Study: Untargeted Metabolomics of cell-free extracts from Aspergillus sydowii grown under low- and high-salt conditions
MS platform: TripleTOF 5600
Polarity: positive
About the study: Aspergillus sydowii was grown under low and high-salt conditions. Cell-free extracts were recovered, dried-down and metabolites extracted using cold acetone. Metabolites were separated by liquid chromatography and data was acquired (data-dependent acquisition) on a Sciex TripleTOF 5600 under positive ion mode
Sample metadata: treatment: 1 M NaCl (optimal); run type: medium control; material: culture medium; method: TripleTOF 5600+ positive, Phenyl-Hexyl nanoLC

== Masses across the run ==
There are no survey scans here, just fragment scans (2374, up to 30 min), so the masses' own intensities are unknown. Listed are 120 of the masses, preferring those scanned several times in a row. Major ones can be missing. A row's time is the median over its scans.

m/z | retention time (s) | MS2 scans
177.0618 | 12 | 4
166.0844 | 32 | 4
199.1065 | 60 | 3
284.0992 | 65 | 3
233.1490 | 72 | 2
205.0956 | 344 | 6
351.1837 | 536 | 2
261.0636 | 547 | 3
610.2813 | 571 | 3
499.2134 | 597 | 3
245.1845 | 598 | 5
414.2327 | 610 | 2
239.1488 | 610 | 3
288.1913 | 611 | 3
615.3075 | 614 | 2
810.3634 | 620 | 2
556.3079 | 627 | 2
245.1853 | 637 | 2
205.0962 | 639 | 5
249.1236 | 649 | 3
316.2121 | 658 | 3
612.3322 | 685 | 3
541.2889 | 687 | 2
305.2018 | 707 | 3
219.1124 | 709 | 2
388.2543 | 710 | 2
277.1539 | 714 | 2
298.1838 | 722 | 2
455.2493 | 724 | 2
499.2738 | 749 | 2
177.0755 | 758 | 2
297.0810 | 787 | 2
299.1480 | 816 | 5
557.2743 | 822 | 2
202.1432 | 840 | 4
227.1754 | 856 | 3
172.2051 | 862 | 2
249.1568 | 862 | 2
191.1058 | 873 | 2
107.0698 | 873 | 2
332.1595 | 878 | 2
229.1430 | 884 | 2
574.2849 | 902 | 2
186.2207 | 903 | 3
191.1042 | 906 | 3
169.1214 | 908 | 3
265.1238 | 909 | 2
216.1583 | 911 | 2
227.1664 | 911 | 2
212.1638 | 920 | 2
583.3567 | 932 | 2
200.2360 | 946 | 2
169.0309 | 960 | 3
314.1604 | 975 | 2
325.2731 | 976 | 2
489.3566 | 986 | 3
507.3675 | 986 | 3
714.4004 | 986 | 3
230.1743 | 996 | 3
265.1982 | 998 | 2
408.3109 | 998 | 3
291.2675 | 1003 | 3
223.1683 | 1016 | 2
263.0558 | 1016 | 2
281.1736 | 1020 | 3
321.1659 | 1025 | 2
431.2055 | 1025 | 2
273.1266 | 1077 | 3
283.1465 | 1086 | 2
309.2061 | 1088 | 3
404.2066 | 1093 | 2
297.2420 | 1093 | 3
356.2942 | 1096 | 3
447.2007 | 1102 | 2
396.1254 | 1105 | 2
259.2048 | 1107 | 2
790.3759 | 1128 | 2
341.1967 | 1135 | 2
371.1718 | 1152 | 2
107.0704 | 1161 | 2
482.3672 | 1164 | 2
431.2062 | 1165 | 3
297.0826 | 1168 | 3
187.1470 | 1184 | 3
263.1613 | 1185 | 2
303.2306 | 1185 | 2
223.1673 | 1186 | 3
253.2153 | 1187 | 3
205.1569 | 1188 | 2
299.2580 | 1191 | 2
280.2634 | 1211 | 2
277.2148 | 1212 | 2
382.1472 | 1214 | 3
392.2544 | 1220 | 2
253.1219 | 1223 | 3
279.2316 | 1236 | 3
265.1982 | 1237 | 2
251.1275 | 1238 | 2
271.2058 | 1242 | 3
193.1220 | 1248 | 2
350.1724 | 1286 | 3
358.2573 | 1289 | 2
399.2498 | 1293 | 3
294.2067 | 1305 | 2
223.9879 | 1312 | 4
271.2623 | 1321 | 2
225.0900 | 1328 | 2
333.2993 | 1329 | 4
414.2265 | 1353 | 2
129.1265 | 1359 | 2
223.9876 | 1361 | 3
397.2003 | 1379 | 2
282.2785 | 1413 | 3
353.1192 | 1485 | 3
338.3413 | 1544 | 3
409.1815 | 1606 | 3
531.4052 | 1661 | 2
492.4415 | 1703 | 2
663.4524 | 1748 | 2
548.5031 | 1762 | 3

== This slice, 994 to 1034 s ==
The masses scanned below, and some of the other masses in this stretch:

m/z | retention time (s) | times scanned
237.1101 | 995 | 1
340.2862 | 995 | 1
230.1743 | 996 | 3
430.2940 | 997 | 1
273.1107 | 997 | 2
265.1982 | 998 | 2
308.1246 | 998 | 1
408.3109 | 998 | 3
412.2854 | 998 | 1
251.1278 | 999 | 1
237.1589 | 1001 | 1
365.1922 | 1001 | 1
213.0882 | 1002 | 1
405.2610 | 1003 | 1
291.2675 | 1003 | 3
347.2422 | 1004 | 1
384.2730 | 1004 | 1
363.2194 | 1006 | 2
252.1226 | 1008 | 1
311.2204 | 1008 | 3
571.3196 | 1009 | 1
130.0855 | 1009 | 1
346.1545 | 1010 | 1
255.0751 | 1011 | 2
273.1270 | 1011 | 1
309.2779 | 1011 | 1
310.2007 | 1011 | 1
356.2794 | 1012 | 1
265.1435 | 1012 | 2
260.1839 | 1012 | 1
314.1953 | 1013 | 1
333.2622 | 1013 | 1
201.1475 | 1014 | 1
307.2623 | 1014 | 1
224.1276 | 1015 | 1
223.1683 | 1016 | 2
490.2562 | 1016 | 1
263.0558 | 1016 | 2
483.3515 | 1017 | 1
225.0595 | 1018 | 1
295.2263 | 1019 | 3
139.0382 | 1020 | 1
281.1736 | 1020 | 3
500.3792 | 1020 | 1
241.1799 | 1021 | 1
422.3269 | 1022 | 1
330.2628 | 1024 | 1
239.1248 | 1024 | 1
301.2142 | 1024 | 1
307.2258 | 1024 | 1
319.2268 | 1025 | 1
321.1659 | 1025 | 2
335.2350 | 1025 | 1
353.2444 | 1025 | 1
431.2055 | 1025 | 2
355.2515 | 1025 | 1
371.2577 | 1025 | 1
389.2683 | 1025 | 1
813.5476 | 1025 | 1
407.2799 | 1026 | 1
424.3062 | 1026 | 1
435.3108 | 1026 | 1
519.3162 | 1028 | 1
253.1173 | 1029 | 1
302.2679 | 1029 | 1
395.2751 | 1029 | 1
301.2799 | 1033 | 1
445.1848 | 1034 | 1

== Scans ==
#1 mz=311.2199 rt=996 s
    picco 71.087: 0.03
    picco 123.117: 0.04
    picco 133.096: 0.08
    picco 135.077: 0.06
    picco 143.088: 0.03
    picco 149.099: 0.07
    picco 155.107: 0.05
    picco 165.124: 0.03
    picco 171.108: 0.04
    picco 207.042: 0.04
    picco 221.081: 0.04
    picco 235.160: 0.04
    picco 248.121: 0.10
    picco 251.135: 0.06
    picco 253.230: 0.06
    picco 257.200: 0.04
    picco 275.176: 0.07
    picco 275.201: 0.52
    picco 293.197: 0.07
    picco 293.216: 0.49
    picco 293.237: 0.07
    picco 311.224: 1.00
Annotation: C18H31O4+; most likely C18H30O4 as [M+H]+. No structure assigned.

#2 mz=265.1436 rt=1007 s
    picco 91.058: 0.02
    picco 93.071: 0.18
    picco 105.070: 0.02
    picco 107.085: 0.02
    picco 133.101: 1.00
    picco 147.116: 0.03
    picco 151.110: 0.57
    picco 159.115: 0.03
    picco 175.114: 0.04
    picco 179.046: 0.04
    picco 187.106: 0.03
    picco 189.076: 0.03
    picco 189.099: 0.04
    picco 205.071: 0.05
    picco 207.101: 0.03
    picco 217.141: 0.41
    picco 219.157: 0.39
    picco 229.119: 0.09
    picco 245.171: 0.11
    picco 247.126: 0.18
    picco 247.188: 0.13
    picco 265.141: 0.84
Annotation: C15H21O4+; most likely C15H20O4 as [M+H]+. No structure assigned. Confidence 0.71.
Assigned peaks: m/z 93.071 C7H9+ (C8H12O4 lost); m/z 133.101 C10H13+ (C5H8O4 lost); m/z 151.110 C10H15O+ (C5H6O3 lost); m/z 265.141 C15H21O4+ (precursor)

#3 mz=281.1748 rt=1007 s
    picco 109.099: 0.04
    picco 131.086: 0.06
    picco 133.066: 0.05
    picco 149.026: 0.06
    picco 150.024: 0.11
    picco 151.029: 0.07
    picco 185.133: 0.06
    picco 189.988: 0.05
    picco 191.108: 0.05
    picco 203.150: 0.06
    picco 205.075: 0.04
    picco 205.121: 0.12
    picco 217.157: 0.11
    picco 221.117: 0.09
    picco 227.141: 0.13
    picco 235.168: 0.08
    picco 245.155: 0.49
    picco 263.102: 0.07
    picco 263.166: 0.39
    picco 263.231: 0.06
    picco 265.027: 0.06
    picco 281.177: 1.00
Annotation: C16H25O4+; most likely C16H24O4 as [M+H]+. No structure assigned. Confidence 0.90.
Structure candidates for C16H24O4 [M+H]+, most likely first: CC1CCCC=CC2CC(O)CC2C(O)C=CC(=O)O1 (10%); not listed (90%)
Assigned peaks: m/z 131.086 C10H11+ (C6H14O4 lost); m/z 133.066 C9H9O+ (C7H16O3 lost); m/z 185.133 C14H17+; m/z 191.108 C12H15O2+ (C4H10O2 lost); m/z 205.121 C13H17O2+ (C3H8O2 lost); m/z 217.157 C15H21O+ (CH2O2 + H2O lost); m/z 221.117 C13H17O3+ (C3H8O lost); m/z 227.141 C16H19O+ (3 H2O lost); m/z 235.168 C15H23O2+ (CH2O2 lost); m/z 245.155 C16H21O2+ (2 H2O lost); m/z 263.166 C16H23O3+ (H2O lost); m/z 281.177 C16H25O4+ (precursor)

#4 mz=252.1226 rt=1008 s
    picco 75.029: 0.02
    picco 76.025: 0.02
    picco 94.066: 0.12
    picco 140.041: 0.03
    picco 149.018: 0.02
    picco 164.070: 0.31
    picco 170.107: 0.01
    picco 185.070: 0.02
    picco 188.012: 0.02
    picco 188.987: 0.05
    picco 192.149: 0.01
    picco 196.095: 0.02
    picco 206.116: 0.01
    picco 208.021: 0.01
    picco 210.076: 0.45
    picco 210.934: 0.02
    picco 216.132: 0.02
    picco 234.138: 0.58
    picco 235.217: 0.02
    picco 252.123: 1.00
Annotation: Mass differences fit C3H6 to 210.076. Low-mass fragments fit 94.066 C6H8N+. No formula scored well. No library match.

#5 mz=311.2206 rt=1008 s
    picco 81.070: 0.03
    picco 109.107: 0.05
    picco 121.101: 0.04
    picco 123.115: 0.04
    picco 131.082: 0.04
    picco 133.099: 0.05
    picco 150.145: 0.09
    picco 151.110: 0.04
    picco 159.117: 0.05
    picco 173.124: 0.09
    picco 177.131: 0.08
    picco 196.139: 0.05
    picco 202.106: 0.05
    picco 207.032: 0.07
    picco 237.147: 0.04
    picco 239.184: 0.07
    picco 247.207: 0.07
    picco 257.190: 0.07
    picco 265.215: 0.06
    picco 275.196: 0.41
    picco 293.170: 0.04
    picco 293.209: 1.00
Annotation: C18H31O4+; most likely C18H30O4 as [M+H]+. No structure assigned. Confidence 0.92.
Assigned peaks: m/z 151.110 C10H15O+ (C8H16O3 lost); m/z 159.117 C12H15+; m/z 237.147 C14H21O3+ (C4H10O lost); m/z 247.207 C17H27O+ (CH2O2 + H2O lost); m/z 257.190 C18H25O+ (3 H2O lost); m/z 265.215 C17H29O2+ (CH2O2 lost); m/z 293.209 C18H29O3+ (H2O lost)

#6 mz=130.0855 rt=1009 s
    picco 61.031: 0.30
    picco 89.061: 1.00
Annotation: Composition C6H12NO2+; not identified further. Possibly formed in the source. Confidence 0.98.
Assigned peaks: m/z 89.061 C4H9O2+ (C2H3N lost)

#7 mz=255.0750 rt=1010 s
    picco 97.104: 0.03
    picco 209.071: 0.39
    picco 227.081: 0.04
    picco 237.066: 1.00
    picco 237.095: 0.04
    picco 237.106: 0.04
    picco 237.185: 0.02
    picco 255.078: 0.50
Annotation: C14H11N2O3+; most likely C14H10N2O3 as [M+H]+. No structure assigned. Confidence 0.97.
Structure candidates for C14H10N2O3 [M+H]+, most likely first: 6-(hydroxymethyl)phenazine-1-carboxylic acid, O=C(O)c1cccc2nc3c(CO)cccc3nc12 (23%); not listed (77%)
Assigned peaks: m/z 209.071 C13H9N2O+ (CH2O2 lost); m/z 237.066 C14H9N2O2+ (H2O lost); m/z 255.078 C14H11N2O3+ (precursor)

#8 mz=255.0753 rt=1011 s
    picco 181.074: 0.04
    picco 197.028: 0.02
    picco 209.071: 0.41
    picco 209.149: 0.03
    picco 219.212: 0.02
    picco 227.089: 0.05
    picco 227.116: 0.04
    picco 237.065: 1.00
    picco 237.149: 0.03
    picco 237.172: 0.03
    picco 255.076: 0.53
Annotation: Mass differences fit H2O to 237.065, CH2O2 to 209.071. Candidate ion formulas, none certain: C14H11N2O3+, score 0.93. The first would be C14H10N2O3 as [M+H]+. Assuming C14H11N2O3+: peaks explained: 237.065 C14H9N2O2+, 209.071 C13H9N2O+. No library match.

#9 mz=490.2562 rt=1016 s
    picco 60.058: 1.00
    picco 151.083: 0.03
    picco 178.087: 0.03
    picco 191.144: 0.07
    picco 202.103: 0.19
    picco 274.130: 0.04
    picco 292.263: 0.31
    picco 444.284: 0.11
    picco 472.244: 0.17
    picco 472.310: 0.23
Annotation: Mass differences fit H2O to 472.244. Candidate ion formulas, none certain: C22H40N3O7S+, score 0.13. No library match.

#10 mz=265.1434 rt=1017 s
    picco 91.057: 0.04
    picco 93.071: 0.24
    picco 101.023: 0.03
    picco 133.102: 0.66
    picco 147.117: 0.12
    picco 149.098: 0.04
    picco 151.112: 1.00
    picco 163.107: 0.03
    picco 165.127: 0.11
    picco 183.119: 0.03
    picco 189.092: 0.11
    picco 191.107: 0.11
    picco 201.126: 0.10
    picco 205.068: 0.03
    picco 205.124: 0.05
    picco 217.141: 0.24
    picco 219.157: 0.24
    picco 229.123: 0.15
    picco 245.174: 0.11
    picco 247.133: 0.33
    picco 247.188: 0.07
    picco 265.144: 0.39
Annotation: Composition C15H21O4+; not identified further. Confidence 1.00.
Assigned peaks: m/z 93.071 C7H9+ (C8H12O4 lost); m/z 133.102 C10H13+ (C5H8O4 lost); m/z 147.117 C11H15+ (C4H6O4 lost); m/z 151.112 C10H15O+ (C5H6O3 lost); m/z 165.127 C11H17O+ (C4H4O3 lost); m/z 189.092 C12H13O2+ (C3H8O2 lost); m/z 191.107 C12H15O2+ (C3H6O2 lost); m/z 201.126 C14H17O+ (CH2O2 + H2O lost); m/z 205.124 C13H17O2+ (C2H4O2 lost); m/z 229.123 C15H17O2+ (2 H2O lost); m/z 247.133 C15H19O3+ (H2O lost); m/z 265.144 C15H21O4+ (precursor)

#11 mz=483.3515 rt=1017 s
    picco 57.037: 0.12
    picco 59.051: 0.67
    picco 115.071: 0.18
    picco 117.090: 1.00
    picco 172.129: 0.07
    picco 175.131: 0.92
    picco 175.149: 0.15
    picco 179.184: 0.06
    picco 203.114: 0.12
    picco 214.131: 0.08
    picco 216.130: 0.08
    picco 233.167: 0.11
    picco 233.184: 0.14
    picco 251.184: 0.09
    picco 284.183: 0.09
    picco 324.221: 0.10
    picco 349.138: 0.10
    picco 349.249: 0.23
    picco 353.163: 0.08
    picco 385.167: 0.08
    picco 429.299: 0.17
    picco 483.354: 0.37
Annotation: Likely PPG (8), CC(O)COC(C)COC(C)COC(C)COC(C)COC(C)COC(C)COC(C)CO (C24H50O9, [M+H]+). Confidence 0.79. Likely class: Organooxygen compounds.
Structure candidates for C24H50O9 [M+H]+, most likely first: PPG (8), CC(O)COC(C)COC(C)COC(C)COC(C)COC(C)COC(C)COC(C)CO (79%); CC(O)COC(C)COC(C)COC(C)COCC(C)OCC(C)OCC(C)OCC(C)O (15%); not listed (6%)
Assigned peaks: m/z 59.051 C3H7O+; m/z 117.090 C6H13O2+; m/z 175.131 C9H19O3+; m/z 175.149 C13H19+; m/z 251.184 C12H27O5+; m/z 483.354 C24H51O9+ (precursor)

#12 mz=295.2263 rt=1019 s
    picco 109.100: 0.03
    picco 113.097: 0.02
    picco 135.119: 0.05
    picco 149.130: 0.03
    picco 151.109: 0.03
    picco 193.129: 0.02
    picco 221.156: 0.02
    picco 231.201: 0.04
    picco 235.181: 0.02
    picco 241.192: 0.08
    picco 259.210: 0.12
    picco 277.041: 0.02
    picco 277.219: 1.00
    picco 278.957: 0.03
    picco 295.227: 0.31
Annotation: C18H31O3+; most likely C18H30O3 as [M+H]+. No structure assigned. Confidence 0.94. Likely class: Fatty Acyls.
Assigned peaks: m/z 241.192 C18H25+ (3 H2O lost); m/z 277.219 C18H29O2+ (H2O lost); m/z 295.227 C18H31O3+ (precursor)

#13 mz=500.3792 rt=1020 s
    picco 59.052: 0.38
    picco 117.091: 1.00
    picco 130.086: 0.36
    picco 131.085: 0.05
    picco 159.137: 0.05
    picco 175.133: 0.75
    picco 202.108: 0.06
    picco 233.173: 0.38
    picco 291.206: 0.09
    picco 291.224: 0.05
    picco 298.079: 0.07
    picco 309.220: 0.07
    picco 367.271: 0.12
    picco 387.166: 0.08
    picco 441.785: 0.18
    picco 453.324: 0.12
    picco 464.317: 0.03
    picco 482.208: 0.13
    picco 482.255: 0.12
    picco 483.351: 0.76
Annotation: Elutes with scan 11, and the two masses fit one molecule, C24H50O9, as [M+H]+ there and [M+NH4]+ here. The ion is then C24H54NO9+.
Assigned peaks: m/z 117.091 C6H13O2+; m/z 131.085 C10H11+; m/z 159.137 C9H19O2+; m/z 175.133 C9H19O3+; m/z 202.108 C9H16NO4+; m/z 233.173 C12H25O4+; m/z 367.271 C18H39O7+ (C6H15NO2 lost); m/z 483.351 C24H51O9+ (NH3 lost)

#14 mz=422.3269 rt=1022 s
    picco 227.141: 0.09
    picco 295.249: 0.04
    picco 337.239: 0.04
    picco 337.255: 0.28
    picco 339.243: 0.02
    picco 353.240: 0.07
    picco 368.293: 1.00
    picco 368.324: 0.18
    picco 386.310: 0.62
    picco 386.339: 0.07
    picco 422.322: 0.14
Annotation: Best ion formula, uncertain: C25H44NO4+. Confidence 0.76. Likely class: Steroids and steroid derivatives.
Assigned peaks: m/z 227.141 C16H19O+; m/z 337.239 C20H33O4+ (C5H11N lost); m/z 337.255 C24H33O+; m/z 368.293 C25H38NO+ (3 H2O lost); m/z 386.310 C25H40NO2+ (2 H2O lost); m/z 422.322 C25H44NO4+ (precursor)

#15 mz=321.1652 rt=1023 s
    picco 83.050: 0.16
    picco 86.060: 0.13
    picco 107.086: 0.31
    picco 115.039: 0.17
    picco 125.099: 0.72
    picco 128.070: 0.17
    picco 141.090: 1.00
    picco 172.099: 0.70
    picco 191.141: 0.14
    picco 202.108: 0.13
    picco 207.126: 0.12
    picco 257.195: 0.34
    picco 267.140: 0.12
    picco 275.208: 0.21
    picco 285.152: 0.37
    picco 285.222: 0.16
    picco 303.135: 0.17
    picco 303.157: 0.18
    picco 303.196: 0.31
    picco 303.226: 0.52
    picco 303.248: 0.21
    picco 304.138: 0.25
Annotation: Mass differences fit NH3 to 304.138, H2O to 303.157. Low-mass fragments fit 107.086 C8H11+, 86.060 C4H8NO+. No formula scored well. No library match.

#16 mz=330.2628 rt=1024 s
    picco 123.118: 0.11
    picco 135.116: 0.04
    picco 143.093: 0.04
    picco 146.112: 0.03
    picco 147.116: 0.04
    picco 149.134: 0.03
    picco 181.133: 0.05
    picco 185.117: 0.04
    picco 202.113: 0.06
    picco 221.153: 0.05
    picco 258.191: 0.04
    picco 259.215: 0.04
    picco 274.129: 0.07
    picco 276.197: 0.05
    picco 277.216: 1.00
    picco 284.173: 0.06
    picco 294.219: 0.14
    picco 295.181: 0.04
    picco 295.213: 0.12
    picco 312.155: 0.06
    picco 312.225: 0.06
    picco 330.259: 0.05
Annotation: Best ion formula, uncertain: C18H36NO4+. Confidence 0.73.
Assigned peaks: m/z 123.118 C9H15+; m/z 135.116 C10H15+; m/z 277.216 C18H29O2+ (2 H2O + NH3 lost)

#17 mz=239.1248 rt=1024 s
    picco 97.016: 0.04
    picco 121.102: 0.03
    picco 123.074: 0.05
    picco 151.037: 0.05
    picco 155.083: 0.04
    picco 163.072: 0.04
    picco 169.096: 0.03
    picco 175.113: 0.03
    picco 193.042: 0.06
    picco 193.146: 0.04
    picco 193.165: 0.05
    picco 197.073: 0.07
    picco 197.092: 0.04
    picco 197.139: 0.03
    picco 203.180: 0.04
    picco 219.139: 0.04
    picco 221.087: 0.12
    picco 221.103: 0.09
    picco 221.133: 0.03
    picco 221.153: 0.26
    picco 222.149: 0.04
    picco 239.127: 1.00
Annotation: Composition C11H20NaO4+; not identified further. This ion alone may not settle the call.

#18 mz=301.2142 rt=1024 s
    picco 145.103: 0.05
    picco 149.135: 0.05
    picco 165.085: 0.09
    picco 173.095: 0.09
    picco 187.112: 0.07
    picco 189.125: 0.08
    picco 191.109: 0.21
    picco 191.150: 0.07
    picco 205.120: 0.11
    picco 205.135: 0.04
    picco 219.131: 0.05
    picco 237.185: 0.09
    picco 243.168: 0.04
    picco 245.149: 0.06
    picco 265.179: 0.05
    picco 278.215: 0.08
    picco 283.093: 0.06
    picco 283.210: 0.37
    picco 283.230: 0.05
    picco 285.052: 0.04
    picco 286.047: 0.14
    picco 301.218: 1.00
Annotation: Best ion formula, uncertain: C20H29O2+. This scan alone may not settle the call.

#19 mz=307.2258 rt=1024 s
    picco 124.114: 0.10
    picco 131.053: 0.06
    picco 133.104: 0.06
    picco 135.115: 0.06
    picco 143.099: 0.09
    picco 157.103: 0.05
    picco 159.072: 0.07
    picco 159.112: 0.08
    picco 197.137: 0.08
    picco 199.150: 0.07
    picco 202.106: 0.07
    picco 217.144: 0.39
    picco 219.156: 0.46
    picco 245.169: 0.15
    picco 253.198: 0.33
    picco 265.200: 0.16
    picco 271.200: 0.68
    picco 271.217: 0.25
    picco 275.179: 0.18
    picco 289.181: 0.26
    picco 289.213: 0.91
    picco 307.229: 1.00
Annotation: Best ion formula, uncertain: C19H31O3+.

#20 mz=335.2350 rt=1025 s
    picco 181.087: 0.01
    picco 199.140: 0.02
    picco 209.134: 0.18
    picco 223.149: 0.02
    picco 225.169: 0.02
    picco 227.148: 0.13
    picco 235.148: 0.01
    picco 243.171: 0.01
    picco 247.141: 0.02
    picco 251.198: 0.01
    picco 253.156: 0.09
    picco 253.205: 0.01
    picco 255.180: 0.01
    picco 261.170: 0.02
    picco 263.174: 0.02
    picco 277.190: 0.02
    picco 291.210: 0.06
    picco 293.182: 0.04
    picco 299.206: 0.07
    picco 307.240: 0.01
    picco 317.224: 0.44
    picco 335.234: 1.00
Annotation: Best ion formula, uncertain: C24H31O+. Possibly formed in the source. Confidence 0.83.
Assigned peaks: m/z 209.134 C16H17+ (C8H14O lost); m/z 253.156 C18H21O+ (C6H10 lost); m/z 291.210 C22H27+ (C2H4O lost); m/z 317.224 C24H29+ (H2O lost); m/z 335.234 C24H31O+ (precursor)

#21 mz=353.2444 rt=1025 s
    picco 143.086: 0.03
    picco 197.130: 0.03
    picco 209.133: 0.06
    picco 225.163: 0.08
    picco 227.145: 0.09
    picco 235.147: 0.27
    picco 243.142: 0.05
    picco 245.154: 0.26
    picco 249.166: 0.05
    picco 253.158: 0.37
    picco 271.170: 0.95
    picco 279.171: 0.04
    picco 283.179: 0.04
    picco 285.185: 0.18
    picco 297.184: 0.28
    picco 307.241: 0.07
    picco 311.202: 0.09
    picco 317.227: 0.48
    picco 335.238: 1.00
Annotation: Mass differences fit H2O to 335.238, C4H8 to 297.184, C5H8 to 285.185. Candidate ion formulas, none certain: C24H33O2+, score 0.89; C22H34NaO2+, score 0.11. Assuming C24H33O2+: peaks explained: 335.238 C24H31O+, 317.227 C24H29+, 311.202 C21H27O2+, 307.241 C23H31+, 297.184 C20H25O2+, 285.185 C19H25O2+, 279.171 C20H23O+, 271.170 C18H23O2+, 253.158 C18H21O+, 249.166 C19H21+, 245.154 C16H21O2+, 235.147 C18H19+, 227.145 C16H19O+, 225.163 C17H21+, 209.133 C16H17+. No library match.

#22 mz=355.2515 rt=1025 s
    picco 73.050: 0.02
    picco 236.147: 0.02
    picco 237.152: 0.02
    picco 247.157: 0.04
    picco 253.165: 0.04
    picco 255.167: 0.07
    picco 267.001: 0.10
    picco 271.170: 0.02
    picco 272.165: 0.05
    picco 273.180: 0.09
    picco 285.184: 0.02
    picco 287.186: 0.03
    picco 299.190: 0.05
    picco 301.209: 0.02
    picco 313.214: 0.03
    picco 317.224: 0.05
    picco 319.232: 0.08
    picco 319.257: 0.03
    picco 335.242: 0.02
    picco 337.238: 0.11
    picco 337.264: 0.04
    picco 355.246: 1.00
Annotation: Mass differences fit 2 H2O to 319.232, C4H8 to 299.190. No formula scored well. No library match.

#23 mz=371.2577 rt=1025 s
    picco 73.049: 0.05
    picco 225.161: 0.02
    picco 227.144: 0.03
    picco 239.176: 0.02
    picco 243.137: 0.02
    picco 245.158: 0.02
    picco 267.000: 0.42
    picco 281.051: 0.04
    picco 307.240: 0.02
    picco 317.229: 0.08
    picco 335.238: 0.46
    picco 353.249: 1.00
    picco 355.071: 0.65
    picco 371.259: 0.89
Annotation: Likely 7-Ketodeoxycholic acid, CC(CCC(=O)O)C1CCC2C3C(=O)CC4CC(O)CCC4(C)C3CC(O)C12C or a close isomer (C24H38O5, [M+H-2H2O]+). Confidence 0.73. Likely class: Steroids and steroid derivatives.
Structure candidates for C24H38O5 [M+H-2H2O]+, most likely first: 7-Ketodeoxycholic acid, CC(CCC(=O)O)C1CCC2C3C(=O)CC4CC(O)CCC4(C)C3CC(O)C12C (30%); not listed (70%)
Assigned peaks: m/z 317.229 C24H29+ (3 H2O lost); m/z 335.238 C24H31O+ (2 H2O lost); m/z 353.249 C24H33O2+ (H2O lost); m/z 371.259 C24H35O3+ (precursor)

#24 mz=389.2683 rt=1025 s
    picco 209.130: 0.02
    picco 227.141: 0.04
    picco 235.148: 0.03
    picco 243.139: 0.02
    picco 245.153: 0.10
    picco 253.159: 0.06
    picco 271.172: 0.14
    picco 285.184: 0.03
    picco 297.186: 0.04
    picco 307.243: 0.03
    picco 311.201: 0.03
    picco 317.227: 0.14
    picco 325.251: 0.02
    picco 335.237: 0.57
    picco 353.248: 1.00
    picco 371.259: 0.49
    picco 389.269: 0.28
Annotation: Comes out with scan 23, and together they fit one molecule, C24H38O5, as [M+H-2H2O]+ there and [M+H-H2O]+ here. So this ion is probably C24H37O4+.
Assigned peaks: m/z 245.153 C16H21O2+ (C8H16O2 lost); m/z 271.172 C18H23O2+ (C6H14O2 lost); m/z 317.227 C24H29+; m/z 335.237 C24H31O+ (3 H2O lost); m/z 353.248 C24H33O2+ (2 H2O lost); m/z 371.259 C24H35O3+ (H2O lost); m/z 389.269 C24H37O4+ (precursor)

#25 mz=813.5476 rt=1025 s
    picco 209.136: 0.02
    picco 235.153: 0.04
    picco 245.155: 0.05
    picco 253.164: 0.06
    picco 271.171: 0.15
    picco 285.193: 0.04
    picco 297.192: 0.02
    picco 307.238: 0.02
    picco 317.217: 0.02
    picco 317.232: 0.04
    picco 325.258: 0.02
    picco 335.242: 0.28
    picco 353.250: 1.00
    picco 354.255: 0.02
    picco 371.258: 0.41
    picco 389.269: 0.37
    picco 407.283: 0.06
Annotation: Comes out with scan 23, and the two masses fit one molecule, C24H38O5, as [M+H-2H2O]+ there and [2M+H]+ here. The ion is then C48H77O10+.
Assigned peaks: m/z 245.155 C16H21O2+; m/z 253.164 C11H25O6+; m/z 271.171 C18H23O2+; m/z 317.232 C17H33O5+; m/z 335.242 C17H35O6+; m/z 371.258 C24H35O3+; m/z 389.269 C24H37O4+; m/z 407.283 C24H39O5+

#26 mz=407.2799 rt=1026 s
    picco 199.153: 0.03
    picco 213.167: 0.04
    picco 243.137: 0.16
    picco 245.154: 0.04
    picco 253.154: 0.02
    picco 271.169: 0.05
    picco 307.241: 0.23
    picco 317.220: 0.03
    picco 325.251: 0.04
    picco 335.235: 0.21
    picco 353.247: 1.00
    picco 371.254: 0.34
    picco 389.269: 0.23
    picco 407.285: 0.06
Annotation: Comes out with scan 23, and together they fit one molecule, C24H38O5, as [M+H-2H2O]+ there and [M+H]+ here. Without that clue: Level 3: C24H38O5 | [M+H]+ | 3-alpha-7-beta-12-keto or isomer | C12CCC(C(C)CCC(=O)O)C1(C)C(=O)CC1C2C(O)CC2CC(O)CCC21C The spectrum does not separate it from 7-Ketodeoxycholic acid (CC(CCC(=O)O)C1CCC2C3C(=O)CC4CC(O)CCC4(C)C3CC(O)C12C). Belongs to Lipids and lipid-like molecules > Steroids and steroid derivatives.
Assigned peaks: m/z 245.154 C16H21O2+ (C8H18O3 lost); m/z 307.241 C23H31+; m/z 325.251 C23H33O+; m/z 335.235 C24H31O+; m/z 353.247 C24H33O2+ (3 H2O lost); m/z 371.254 C24H35O3+ (2 H2O lost); m/z 389.269 C24H37O4+ (H2O lost)

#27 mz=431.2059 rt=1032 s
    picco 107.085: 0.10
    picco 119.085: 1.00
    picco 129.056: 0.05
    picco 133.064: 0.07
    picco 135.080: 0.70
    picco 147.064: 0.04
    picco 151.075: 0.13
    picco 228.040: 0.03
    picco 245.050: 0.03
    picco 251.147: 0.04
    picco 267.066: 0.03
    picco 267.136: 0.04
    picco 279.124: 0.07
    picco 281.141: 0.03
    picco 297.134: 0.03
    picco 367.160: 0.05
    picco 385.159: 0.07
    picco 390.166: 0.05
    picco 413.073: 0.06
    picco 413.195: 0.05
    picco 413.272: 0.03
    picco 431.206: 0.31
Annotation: Best ion formula, uncertain: C24H31O7+. Confidence 0.66.
Assigned peaks: m/z 107.085 C8H11+; m/z 119.085 C9H11+; m/z 129.056 C6H9O3+; m/z 133.064 C9H9O+; m/z 135.080 C9H11O+; m/z 151.075 C9H11O2+; m/z 251.147 C11H23O6+ (C13H8O lost); m/z 267.136 C18H19O2+ (C6H12O5 lost); m/z 279.124 C15H19O5+ (C9H12O2 lost); m/z 413.195 C24H29O6+ (H2O lost); m/z 431.206 C24H31O7+ (precursor)

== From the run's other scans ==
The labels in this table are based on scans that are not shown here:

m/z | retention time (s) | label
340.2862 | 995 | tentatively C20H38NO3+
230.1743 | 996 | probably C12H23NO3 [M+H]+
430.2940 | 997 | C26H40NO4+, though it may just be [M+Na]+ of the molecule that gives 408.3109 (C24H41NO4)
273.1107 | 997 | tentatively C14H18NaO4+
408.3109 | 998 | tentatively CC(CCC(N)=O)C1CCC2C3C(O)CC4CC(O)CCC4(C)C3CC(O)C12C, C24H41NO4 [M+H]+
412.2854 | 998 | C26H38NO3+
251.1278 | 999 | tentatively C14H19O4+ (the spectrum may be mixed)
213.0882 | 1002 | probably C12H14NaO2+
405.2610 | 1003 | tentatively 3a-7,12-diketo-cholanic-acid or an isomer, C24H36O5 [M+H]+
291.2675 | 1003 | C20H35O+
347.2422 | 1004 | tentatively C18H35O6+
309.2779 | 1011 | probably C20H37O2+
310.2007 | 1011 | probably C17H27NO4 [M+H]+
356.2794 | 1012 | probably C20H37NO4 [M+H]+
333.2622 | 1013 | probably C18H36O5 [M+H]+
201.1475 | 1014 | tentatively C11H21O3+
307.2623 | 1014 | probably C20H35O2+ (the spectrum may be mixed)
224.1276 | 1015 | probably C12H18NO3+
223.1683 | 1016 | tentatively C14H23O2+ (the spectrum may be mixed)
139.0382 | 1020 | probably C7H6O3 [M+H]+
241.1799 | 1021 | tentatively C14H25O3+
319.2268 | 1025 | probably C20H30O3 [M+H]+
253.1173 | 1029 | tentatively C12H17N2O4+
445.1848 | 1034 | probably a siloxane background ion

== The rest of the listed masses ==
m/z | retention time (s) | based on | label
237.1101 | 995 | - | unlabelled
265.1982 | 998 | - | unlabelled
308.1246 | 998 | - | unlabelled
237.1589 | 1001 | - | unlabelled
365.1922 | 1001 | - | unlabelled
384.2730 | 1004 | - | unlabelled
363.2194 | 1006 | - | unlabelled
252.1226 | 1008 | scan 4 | unlabelled
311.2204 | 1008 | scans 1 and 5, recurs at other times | probably C18H30O4 [M+H]+ (perhaps background, or a peak's tail)
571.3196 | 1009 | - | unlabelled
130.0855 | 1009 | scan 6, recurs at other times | C6H12NO2+ (perhaps background, or a peak's tail)
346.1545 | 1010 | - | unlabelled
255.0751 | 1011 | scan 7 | probably C14H10N2O3 [M+H]+
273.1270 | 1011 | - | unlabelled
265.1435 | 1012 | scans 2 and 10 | probably C15H20O4 [M+H]+
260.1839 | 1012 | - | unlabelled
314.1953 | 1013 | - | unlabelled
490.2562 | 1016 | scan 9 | unlabelled
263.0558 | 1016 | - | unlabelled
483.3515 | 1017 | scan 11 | likely PPG (8), C24H50O9 [M+H]+, usually a lab contaminant
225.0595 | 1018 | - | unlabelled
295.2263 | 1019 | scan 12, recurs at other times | probably C18H30O3 [M+H]+ (perhaps background, or a peak's tail)
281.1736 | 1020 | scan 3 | probably C16H24O4 [M+H]+
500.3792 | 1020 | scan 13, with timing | probably [M+NH4]+ of the molecule that gives 483.3515 (likely PPG (8)), usually a lab contaminant
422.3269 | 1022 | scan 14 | tentatively C25H44NO4+
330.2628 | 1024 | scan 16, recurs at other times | tentatively C18H36NO4+ (perhaps background, or a peak's tail)
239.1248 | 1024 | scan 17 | probably C11H20NaO4+
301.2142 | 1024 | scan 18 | tentatively C20H29O2+
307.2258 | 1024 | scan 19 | tentatively C19H31O3+
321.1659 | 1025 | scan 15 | unlabelled
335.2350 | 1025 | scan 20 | tentatively C24H31O+
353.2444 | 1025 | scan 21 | unlabelled
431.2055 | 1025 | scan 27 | tentatively C24H31O7+
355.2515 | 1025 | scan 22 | unlabelled
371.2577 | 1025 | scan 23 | likely 7-Ketodeoxycholic acid or an isomer, C24H38O5 [M+H-2H2O]+
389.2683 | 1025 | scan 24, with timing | probably [M+H-H2O]+ of the molecule that gives 371.2577 (likely 7-Ketodeoxycholic acid or an isomer)
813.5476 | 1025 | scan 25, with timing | probably [2M+H]+ of the molecule that gives 371.2577 (likely 7-Ketodeoxycholic acid or an isomer)
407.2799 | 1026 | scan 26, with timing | tentatively 3-alpha-7-beta-12-keto or an isomer, C24H38O5 [M+H]+, though it may just be [M+H]+ of the molecule that gives 371.2577 (likely 7-Ketodeoxycholic acid or an isomer)
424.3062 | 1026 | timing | probably [M+NH4]+ of the molecule that gives 371.2577 (likely 7-Ketodeoxycholic acid or an isomer)
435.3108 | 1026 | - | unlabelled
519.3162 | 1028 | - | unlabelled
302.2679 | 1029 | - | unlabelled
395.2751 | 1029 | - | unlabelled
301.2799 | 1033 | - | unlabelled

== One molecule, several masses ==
- At 1017 s, 2 masses probably come from one molecule, likely PPG (8) (C24H50O9), usually a lab contaminant: 483.3515 [M+H]+ and 500.3792 [M+NH4]+.
- At 1025 s, 4 masses probably come from one molecule, likely 7-Ketodeoxycholic acid or an isomer (C24H38O5): 371.2577 [M+H-2H2O]+, 424.3062 [M+NH4]+, 389.2683 [M+H-H2O]+ and 813.5476 [2M+H]+.